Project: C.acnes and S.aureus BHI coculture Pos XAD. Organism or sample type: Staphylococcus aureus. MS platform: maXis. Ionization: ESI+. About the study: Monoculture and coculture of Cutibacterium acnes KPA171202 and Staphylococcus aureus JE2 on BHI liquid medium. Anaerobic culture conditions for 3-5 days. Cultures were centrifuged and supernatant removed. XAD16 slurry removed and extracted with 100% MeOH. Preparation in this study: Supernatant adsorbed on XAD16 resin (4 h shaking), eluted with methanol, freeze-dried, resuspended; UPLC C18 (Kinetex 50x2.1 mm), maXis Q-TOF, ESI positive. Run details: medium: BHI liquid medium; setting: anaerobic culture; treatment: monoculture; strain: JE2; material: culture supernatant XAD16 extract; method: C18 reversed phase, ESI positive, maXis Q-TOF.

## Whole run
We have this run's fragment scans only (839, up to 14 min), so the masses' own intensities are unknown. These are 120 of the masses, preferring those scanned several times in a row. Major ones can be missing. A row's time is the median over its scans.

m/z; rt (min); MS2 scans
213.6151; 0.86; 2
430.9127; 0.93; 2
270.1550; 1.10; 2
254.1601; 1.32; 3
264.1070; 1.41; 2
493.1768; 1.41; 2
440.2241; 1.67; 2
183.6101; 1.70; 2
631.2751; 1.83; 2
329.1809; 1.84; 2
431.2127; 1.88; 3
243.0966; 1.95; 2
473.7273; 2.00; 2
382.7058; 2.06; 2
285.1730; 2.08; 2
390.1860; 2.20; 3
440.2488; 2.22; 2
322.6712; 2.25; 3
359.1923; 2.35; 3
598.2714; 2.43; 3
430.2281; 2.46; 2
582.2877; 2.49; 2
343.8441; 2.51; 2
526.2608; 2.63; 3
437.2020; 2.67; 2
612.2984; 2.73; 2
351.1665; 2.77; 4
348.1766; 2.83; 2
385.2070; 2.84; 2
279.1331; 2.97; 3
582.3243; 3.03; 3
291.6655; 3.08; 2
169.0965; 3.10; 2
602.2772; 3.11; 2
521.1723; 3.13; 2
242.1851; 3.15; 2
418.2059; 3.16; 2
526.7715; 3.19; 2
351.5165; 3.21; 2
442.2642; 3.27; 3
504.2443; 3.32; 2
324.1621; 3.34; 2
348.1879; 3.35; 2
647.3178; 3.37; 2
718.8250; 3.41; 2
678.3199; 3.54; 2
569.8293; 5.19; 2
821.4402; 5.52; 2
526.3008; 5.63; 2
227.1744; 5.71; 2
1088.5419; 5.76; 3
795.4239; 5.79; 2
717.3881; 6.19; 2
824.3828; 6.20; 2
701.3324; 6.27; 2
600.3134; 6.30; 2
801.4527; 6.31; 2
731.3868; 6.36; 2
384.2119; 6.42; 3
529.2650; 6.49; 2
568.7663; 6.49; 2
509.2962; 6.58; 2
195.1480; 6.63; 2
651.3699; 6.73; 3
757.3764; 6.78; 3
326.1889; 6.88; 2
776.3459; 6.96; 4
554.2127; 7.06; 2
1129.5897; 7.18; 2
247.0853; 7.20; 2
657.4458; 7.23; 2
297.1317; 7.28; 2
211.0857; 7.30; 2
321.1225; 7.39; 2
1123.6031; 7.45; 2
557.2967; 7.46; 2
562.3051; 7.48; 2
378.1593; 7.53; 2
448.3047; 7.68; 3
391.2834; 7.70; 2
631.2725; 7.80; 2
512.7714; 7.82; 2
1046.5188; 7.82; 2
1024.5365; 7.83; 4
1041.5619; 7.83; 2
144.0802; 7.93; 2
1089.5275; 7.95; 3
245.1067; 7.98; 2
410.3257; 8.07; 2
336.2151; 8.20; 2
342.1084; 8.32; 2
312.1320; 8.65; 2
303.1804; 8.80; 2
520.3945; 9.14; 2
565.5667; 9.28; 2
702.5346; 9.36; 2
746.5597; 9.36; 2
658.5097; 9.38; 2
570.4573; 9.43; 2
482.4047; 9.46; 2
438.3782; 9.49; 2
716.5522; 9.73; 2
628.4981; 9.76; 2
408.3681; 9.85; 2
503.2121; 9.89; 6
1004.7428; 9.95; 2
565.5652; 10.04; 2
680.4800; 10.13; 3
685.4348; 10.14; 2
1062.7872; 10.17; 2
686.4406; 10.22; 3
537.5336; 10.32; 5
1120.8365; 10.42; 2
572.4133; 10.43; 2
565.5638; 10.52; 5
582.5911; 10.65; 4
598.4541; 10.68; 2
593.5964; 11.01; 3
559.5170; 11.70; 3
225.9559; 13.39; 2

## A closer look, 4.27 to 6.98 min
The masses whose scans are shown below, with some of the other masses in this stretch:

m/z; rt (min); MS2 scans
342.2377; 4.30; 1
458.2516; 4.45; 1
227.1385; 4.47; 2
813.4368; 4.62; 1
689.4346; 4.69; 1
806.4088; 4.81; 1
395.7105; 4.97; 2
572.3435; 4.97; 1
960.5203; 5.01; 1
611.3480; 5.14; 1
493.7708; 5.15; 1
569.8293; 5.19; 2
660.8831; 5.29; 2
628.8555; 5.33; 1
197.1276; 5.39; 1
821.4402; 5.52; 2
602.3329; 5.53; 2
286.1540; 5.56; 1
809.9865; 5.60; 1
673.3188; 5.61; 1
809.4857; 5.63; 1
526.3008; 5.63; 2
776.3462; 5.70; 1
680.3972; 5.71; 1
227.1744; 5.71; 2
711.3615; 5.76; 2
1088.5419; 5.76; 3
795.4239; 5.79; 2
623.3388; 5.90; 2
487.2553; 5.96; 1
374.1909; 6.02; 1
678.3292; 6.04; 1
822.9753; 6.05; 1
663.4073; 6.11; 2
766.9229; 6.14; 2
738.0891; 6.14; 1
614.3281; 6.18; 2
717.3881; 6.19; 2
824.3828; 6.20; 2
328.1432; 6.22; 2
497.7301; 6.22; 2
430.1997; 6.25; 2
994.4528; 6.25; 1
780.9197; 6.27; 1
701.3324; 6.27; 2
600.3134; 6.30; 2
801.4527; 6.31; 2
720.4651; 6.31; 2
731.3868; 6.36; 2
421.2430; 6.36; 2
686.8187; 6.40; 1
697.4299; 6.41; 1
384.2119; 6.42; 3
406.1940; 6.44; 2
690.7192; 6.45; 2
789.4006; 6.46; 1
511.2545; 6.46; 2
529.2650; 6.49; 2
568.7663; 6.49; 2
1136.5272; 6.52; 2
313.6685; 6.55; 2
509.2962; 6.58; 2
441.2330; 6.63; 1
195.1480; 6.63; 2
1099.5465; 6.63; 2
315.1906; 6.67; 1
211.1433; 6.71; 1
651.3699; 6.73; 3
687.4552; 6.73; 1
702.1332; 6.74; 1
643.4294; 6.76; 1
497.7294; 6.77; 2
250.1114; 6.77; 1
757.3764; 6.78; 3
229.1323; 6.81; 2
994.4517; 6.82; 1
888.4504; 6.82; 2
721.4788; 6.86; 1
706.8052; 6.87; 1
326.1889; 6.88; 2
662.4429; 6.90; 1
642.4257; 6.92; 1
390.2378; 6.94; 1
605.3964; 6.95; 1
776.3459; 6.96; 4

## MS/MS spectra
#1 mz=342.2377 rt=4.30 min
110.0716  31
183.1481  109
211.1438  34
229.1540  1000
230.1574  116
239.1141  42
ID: diprotin A, CCC(C)C(N)C(=O)N1CCCC1C(=O)NC(C(=O)O)C(C)CC or a close isomer (C17H31N3O4, [M+H]+).
Ranked candidates for C17H31N3O4 [M+H]+:
- diprotin A, CCC(C)C(N)C(=O)N1CCCC1C(=O)NC(C(=O)O)C(C)CC, p=0.40
- Ile-Pro-Leu, CCC(C)C(N)C(=O)N1CCCC1C(=O)NC(CC(C)C)C(=O)O, p=0.06
- Leu-Pro-Ile, CCC(C)C(NC(=O)C1CCCN1C(=O)C(N)CC(C)C)C(=O)O, p=0.05
- something else, p=0.49
Assigned peaks:
- 183.1481 C10H19N2O+
- 229.1540 C11H21N2O3+

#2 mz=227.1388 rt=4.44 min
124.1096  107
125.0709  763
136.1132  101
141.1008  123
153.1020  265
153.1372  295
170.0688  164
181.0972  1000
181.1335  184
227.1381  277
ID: C11H19N2O3+; most likely C11H18N2O3 as [M+H]+. No structure assigned. Class: Carboxylic acids and derivatives.
Assigned peaks:
- 125.0709 C6H9N2O+
- 141.1008 C7H13N2O+ loss of C4H6O2
- 153.1020 C8H13N2O+ loss of C3H6O2
- 153.1372 C9H17N2+ loss of C2H2O3
- 170.0688 C7H10N2O3+•
- 181.0972 C9H13N2O2+ loss of C2H6O
- 181.1335 C10H17N2O+ loss of CH2O2
- 227.1381 precursor

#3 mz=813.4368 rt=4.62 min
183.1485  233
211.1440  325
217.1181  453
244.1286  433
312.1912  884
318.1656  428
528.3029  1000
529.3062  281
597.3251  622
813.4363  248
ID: C36H61N8O13+; most likely C36H60N8O13 as [M+H]+. No structure assigned.
Assigned peaks:
- 183.1485 C10H19N2O+
- 211.1440 C11H19N2O2+
- 813.4363 precursor

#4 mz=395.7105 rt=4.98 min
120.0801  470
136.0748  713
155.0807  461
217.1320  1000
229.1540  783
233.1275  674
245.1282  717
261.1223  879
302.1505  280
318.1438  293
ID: Small ions: 120.0801 C8H10N+.

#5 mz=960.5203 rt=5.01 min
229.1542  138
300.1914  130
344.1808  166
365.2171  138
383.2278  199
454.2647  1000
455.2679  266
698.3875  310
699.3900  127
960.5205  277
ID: C49H70N9O11+; most likely C49H69N9O11 as [M+H]+. No structure assigned.
Assigned peaks:
- 229.1542 C11H21N2O3+
- 960.5205 precursor

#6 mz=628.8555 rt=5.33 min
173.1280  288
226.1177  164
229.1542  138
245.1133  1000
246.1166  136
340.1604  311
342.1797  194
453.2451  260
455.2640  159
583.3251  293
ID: Small ions: 173.1280 C8H17N2O2+.

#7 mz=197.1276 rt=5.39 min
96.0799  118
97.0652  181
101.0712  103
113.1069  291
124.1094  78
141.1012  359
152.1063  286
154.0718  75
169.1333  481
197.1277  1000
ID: Ion formula C10H17N2O2+; adduct and structure open.
Assigned peaks:
- 96.0799 C6H10N+
- 97.0652 C6H9O+
- 101.0712 C4H9N2O+ loss of C6H8O
- 113.1069 C6H13N2+ loss of C4H4O2
- 141.1012 C7H13N2O+ loss of C3H4O
- 152.1063 C9H14NO+ loss of CH3NO
- 169.1333 C9H17N2O+ loss of CO
- 197.1277 precursor

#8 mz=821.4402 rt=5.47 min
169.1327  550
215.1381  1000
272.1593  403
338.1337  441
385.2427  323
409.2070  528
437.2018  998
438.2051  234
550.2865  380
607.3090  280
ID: C38H61N8O12+; most likely C38H60N8O12 as [M+H]+. No structure assigned. Class: Polypeptides.
Ranked candidates for C38H60N8O12 [M+H]+:
- CC(C)CC(NC(=O)C(NC(=O)C1CCCN1C(=O)C(CCC(=O)O)NC(=O)C1CCC(=O)N1)C(C)C)C(=O)NCC(=O)N1CCCC1C(=O)NC(C(=O)O)C(C)C (in silico), p=0.20
- something else, p=0.80
Assigned peaks:
- 169.1327 C9H17N2O+
- 215.1381 C10H19N2O3+
- 272.1593 C12H22N3O4+

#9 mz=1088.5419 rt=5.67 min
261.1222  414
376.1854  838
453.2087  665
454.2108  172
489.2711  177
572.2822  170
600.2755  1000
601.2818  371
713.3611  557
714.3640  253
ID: Tentative composition C53H74N11O14+.
Assigned peaks:
- 261.1222 C14H17N2O3+

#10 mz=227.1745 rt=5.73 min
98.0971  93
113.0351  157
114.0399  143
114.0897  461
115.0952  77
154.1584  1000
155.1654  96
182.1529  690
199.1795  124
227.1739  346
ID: Tentative composition C12H23N2O2+. This spectrum alone may not be enough to confirm it.
Ranked candidates for C12H22N2O2 [M+H]+:
- Cyclo(L-leucyl-leucyl), CC(C)CC1NC(=O)C(CC(C)C)NC1=O, p=0.35
- Cyclo-(Leu-Ile), CCC(C)C1N=C(O)C(CC(C)C)N=C1O, p=0.04
- cyclo(L-isoleucyl-isoleucyl), CCC(C)C1NC(=O)C(C(C)CC)NC1=O, p=0.03
- something else, p=0.58
Assigned peaks:
- 113.0351 C4H5N2O2+
- 154.1584 C10H20N+ loss of C2H3NO2
- 182.1529 C11H20NO+ loss of CH3NO
- 199.1795 C11H23N2O+ loss of CO
- 227.1739 precursor

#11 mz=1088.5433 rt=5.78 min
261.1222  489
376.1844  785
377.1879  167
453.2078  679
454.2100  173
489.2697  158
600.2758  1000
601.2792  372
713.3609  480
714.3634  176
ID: Tentative composition C53H74N11O14+.
Assigned peaks:
- 261.1222 C14H17N2O3+

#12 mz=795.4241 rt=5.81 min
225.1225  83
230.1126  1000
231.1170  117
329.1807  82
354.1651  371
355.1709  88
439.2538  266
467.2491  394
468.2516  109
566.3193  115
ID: C36H59N8O12+; most likely C36H58N8O12 as [M+H]+. No structure assigned.
Ranked candidates for C36H58N8O12 [M+H]+:
- CCC(C)C(NC(=O)C(CCC(=O)O)NC(=O)C(CC(C)C)NC(=O)C1CCC(=O)N1)C(=O)NC(C(=O)N1CCCC1C(=O)NC(CC(N)=O)C(=O)O)C(C)C (in silico), p=0.08
- CCC(C)C(NC(=O)C1CCC(=O)N1)C(=O)NC(CCC(=O)O)C(=O)NC(C(=O)NC(C(=O)N1CCCC1C(=O)NC(CC(N)=O)C(=O)O)C(C)C)C(C)CC (in silico), p=0.03
- something else, p=0.89
Assigned peaks:
- 225.1225 C11H17N2O3+
- 230.1126 C9H16N3O4+
- 566.3193 C32H44N3O6+

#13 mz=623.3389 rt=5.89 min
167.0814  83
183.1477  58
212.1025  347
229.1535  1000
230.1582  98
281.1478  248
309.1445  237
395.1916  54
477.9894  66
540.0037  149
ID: Tentative composition C29H47N6O9+.
Assigned peaks:
- 167.0814 C8H11N2O2+
- 183.1477 C10H19N2O+
- 212.1025 C9H14N3O3+
- 229.1535 C11H21N2O3+
- 281.1478 C14H21N2O4+
- 395.1916 C18H27N4O6+

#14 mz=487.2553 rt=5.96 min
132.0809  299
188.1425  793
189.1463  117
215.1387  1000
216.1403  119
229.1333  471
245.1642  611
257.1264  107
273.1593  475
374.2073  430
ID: Tentative composition C25H35N4O6+.
Assigned peaks:
- 132.0809 C9H10N+
- 188.1425 C13H18N+
- 215.1387 C10H19N2O3+
- 229.1333 C14H17N2O+
- 245.1642 C15H21N2O+
- 257.1264 C15H17N2O2+
- 273.1593 C16H21N2O2+
- 374.2073 C20H28N3O4+

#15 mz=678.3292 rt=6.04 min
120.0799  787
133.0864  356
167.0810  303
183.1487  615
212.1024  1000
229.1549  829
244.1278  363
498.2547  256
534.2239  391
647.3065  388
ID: Small ions: 167.0810 C8H11N2O2+, 120.0799 C8H10N+.

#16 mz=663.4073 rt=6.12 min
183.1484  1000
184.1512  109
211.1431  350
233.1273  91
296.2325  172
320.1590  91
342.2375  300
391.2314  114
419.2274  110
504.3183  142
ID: C33H55N6O8+; most likely C33H54N6O8 as [M+H]+. No structure assigned. Class: Polypeptides.
Assigned peaks:
- 183.1484 C10H19N2O+
- 211.1431 C11H19N2O2+
- 233.1273 C13H17N2O2+
- 296.2325 C16H30N3O2+
- 320.1590 C16H22N3O4+
- 342.2375 C17H32N3O4+
- 419.2274 C21H31N4O5+

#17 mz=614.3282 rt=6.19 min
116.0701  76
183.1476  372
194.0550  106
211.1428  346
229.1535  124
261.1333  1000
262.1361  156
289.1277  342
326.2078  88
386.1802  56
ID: Tentative composition C30H44N7O7+.
Assigned peaks:
- 116.0701 C5H10NO2+
- 194.0550 C8H8N3O3+
- 211.1428 C11H19N2O2+
- 229.1535 C11H21N2O3+
- 386.1802 C19H24N5O4+

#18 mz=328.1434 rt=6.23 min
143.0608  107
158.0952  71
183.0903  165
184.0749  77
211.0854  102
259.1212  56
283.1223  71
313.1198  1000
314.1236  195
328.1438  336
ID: C21H18N3O+; most likely C21H17N3O as [M+H]+. No structure assigned.
Ranked candidates for C21H17N3O [M+H]+:
- CC1(c2c[nH]c3ccccc23)C=C(O)C(c2c[nH]c3ccccc23)=N1 (in silico), p=0.08
- CC1N=C(c2c[nH]c3ccccc23)C=C1c1c(O)[nH]c2ccccc12 (in silico), p=0.04
- CC1(c2c[nH]c3ccccc23)CC(c2c[nH]c3ccccc23)=NC1=O (in silico), p=0.04
- something else, p=0.84
Assigned peaks:
- 143.0608 C9H7N2+
- 158.0952 C11H12N+
- 183.0903 C12H11N2+
- 184.0749 C12H10NO+
- 211.0854 C13H11N2O+
- 259.1212 C18H15N2+ loss of C3H3NO
- 283.1223 C20H15N2+ loss of CH3NO
- 313.1198 C20H15N3O+•
- 328.1438 precursor

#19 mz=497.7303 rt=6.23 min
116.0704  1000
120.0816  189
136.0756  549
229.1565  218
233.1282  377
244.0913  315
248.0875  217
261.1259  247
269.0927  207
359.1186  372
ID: Small ions: 136.0756 C8H10NO+, 116.0704 C5H10NO2+.

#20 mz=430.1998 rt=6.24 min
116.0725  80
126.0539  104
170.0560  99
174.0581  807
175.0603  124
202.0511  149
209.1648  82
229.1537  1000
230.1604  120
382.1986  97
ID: Tentative composition C19H32N3O6S+. Class: Carboxylic acids and derivatives.
Assigned peaks:
- 126.0539 C6H8NO2+
- 170.0560 C6H8N3O3+
- 174.0581 C7H12NO2S+
- 209.1648 C12H21N2O+
- 229.1537 C11H21N2O3+

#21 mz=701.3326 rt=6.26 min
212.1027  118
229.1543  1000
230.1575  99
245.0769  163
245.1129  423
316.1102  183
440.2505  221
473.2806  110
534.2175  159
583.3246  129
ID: Formula C37H42F2N8O4 ([M+H]+), rings plus double bonds: 20. No structure assigned.
Assigned peaks:
- 229.1543 C11H21N2O3+
- 440.2505 C26H32F2N3O+

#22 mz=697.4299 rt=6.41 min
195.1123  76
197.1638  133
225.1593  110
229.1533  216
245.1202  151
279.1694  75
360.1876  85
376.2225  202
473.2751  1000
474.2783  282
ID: C37H57N6O7+; most likely C37H56N6O7 as [M+H]+. No structure assigned.
Assigned peaks:
- 195.1123 C10H15N2O2+
- 197.1638 C11H21N2O+
- 225.1593 C12H21N2O2+
- 229.1533 C11H21N2O3+
- 279.1694 C15H23N2O3+
- 360.1876 C14H26N5O6+
- 376.2225 C20H30N3O4+
- 473.2751 C25H37N4O5+

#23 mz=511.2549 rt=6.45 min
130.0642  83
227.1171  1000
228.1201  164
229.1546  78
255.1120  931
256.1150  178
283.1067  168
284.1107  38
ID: C27H35N4O6+; most likely C27H34N4O6 as [M+H]+. No structure assigned.
Assigned peaks:
- 130.0642 C9H8N+
- 227.1171 C14H15N2O+
- 229.1546 C11H21N2O3+
- 255.1120 C15H15N2O2+
- 283.1067 C16H15N2O3+

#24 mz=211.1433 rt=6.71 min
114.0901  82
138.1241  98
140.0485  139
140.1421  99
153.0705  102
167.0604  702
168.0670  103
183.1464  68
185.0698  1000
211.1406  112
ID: Tentative composition C11H19N2O2+. This scan alone may not settle the call. Much of the strong signal is not assigned to this ion.

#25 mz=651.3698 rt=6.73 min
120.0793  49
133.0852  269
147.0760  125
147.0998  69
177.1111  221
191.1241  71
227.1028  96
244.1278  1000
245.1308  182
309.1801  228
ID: Tentative composition C31H51N6O9+. This scan alone may not settle the call.
Assigned peaks:
- 147.0760 C5H11N2O3+
- 244.1278 C10H18N3O4+

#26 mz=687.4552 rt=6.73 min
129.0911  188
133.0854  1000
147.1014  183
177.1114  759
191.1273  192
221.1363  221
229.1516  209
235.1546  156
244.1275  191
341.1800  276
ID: Small ions: 147.1014 C7H15O3+, 133.0854 C6H13O3+, 129.0911 C7H13O2+.

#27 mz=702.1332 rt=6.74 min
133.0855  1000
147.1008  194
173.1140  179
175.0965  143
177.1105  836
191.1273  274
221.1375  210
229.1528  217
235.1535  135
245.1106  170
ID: Small ions: 133.0855 C6H13O3+.

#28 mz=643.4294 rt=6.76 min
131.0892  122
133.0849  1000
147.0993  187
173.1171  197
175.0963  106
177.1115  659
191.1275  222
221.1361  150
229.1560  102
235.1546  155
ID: Small ions: 173.1171 C9H17O3+.

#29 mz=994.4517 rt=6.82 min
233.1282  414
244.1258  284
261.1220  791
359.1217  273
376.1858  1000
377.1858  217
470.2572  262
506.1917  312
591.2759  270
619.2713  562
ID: Tentative composition C47H64N9O15+.
Assigned peaks:
- 233.1282 C13H17N2O2+
- 261.1220 C14H17N2O3+
- 359.1217 C18H19N2O6+

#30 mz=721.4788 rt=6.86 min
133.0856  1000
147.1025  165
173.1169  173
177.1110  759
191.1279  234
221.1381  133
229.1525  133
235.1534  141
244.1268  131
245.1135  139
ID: Small ions: 173.1169 C9H17O3+, 133.0856 C6H13O3+.

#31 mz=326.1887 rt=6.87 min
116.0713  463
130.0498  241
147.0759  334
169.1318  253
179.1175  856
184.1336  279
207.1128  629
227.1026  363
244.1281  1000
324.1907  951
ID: Unknown.

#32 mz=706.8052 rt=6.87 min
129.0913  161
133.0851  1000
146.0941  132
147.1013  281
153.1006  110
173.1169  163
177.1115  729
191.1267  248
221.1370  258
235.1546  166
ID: Small ions: 173.1169 C9H17O3+, 147.1013 C7H15O3+, 129.0913 C7H13O2+.

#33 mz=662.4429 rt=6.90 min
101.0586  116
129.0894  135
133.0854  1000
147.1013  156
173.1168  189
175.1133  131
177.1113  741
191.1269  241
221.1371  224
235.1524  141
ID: Small ions: 173.1168 C9H17O3+, 147.1013 C7H15O3+, 133.0854 C6H13O3+.

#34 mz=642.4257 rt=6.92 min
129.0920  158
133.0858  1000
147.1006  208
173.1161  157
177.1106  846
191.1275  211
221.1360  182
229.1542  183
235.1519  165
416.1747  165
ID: Small ions: 133.0858 C6H13O3+.

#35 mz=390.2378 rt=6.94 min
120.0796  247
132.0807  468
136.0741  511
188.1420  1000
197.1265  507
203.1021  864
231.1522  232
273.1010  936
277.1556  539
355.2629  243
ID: Tentative composition C21H32N3O4+. This scan alone may not settle the call.

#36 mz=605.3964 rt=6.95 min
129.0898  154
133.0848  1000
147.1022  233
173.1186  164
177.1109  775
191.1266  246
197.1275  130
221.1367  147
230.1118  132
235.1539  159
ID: Not annotated.

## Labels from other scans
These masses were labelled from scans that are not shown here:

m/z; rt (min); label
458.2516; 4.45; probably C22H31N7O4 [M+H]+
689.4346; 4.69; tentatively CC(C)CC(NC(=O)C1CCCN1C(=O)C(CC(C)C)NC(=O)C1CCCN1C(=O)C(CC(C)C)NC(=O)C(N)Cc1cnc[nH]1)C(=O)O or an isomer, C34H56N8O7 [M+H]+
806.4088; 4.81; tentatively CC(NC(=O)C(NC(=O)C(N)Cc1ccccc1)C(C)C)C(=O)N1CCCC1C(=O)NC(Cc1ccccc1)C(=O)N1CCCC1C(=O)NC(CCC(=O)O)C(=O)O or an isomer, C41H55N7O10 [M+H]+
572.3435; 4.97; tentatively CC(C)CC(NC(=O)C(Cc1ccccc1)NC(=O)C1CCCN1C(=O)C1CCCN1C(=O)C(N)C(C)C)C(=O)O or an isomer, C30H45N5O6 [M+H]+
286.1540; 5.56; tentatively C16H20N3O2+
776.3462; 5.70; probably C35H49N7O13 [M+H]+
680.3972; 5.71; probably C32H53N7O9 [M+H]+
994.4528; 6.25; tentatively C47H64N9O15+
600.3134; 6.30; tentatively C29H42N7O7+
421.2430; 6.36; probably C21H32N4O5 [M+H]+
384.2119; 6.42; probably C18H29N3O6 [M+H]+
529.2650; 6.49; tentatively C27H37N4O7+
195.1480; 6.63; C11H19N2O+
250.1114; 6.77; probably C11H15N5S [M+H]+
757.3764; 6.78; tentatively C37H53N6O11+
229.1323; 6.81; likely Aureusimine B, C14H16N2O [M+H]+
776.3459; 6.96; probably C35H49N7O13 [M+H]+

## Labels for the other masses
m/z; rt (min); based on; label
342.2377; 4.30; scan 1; diprotin A or an isomer, C17H31N3O4 [M+H]+
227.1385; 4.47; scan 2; probably C11H18N2O3 [M+H]+
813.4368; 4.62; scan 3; probably C36H60N8O13 [M+H]+
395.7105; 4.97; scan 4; unlabelled
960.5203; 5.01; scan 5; probably C49H69N9O11 [M+H]+
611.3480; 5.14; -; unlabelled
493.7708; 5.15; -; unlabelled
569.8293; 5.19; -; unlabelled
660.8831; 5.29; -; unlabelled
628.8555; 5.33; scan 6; unlabelled
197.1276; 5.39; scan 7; C10H17N2O2+
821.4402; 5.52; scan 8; probably C38H60N8O12 [M+H]+
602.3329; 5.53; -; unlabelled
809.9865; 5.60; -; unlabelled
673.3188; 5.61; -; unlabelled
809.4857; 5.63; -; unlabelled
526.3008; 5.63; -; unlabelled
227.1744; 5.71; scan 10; tentatively C12H23N2O2+
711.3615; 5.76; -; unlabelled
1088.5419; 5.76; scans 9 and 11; tentatively C53H74N11O14+
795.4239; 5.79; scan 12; probably C36H58N8O12 [M+H]+
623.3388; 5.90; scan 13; tentatively C29H47N6O9+
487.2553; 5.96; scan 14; tentatively C25H35N4O6+
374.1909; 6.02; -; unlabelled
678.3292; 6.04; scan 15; unlabelled
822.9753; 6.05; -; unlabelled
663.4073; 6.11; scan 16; probably C33H54N6O8 [M+H]+
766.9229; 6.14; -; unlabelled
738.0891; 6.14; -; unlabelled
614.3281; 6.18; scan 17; tentatively C30H44N7O7+
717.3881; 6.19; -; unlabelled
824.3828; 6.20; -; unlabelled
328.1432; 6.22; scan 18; probably C21H17N3O [M+H]+
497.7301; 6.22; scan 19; unlabelled
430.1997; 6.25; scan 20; tentatively C19H32N3O6S+
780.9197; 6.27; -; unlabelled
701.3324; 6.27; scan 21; probably C37H42F2N8O4 [M+H]+
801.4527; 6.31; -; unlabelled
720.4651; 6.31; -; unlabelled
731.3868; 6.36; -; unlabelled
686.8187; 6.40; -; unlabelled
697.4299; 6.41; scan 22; probably C37H56N6O7 [M+H]+
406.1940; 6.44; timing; probably [M+Na]+ of the molecule that gives 384.2119 (C18H29N3O6)
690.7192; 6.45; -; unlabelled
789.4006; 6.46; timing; probably [2M+Na]+ of the molecule that gives 384.2119 (C18H29N3O6)
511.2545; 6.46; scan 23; probably C27H34N4O6 [M+H]+
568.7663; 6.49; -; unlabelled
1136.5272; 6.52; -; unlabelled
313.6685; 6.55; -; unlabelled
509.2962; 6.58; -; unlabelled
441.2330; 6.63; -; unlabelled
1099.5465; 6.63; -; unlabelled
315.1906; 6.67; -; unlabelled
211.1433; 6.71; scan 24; tentatively C11H19N2O2+ (the spectrum may be mixed)
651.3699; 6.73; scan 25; tentatively C31H51N6O9+
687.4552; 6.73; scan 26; unlabelled
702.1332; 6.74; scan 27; unlabelled
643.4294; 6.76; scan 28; unlabelled
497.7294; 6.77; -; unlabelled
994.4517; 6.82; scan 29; tentatively C47H64N9O15+
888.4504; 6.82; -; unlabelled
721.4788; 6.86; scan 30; unlabelled
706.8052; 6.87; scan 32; unlabelled
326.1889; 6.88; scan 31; unlabelled
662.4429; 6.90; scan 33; unlabelled
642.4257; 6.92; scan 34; unlabelled
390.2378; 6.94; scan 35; tentatively C21H32N3O4+
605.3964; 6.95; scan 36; unlabelled

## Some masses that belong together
- At 6.42 min, 3 masses probably come from one molecule, C18H29N3O6: 384.2119 [M+H]+, 406.1940 [M+Na]+ and 789.4006 [2M+Na]+.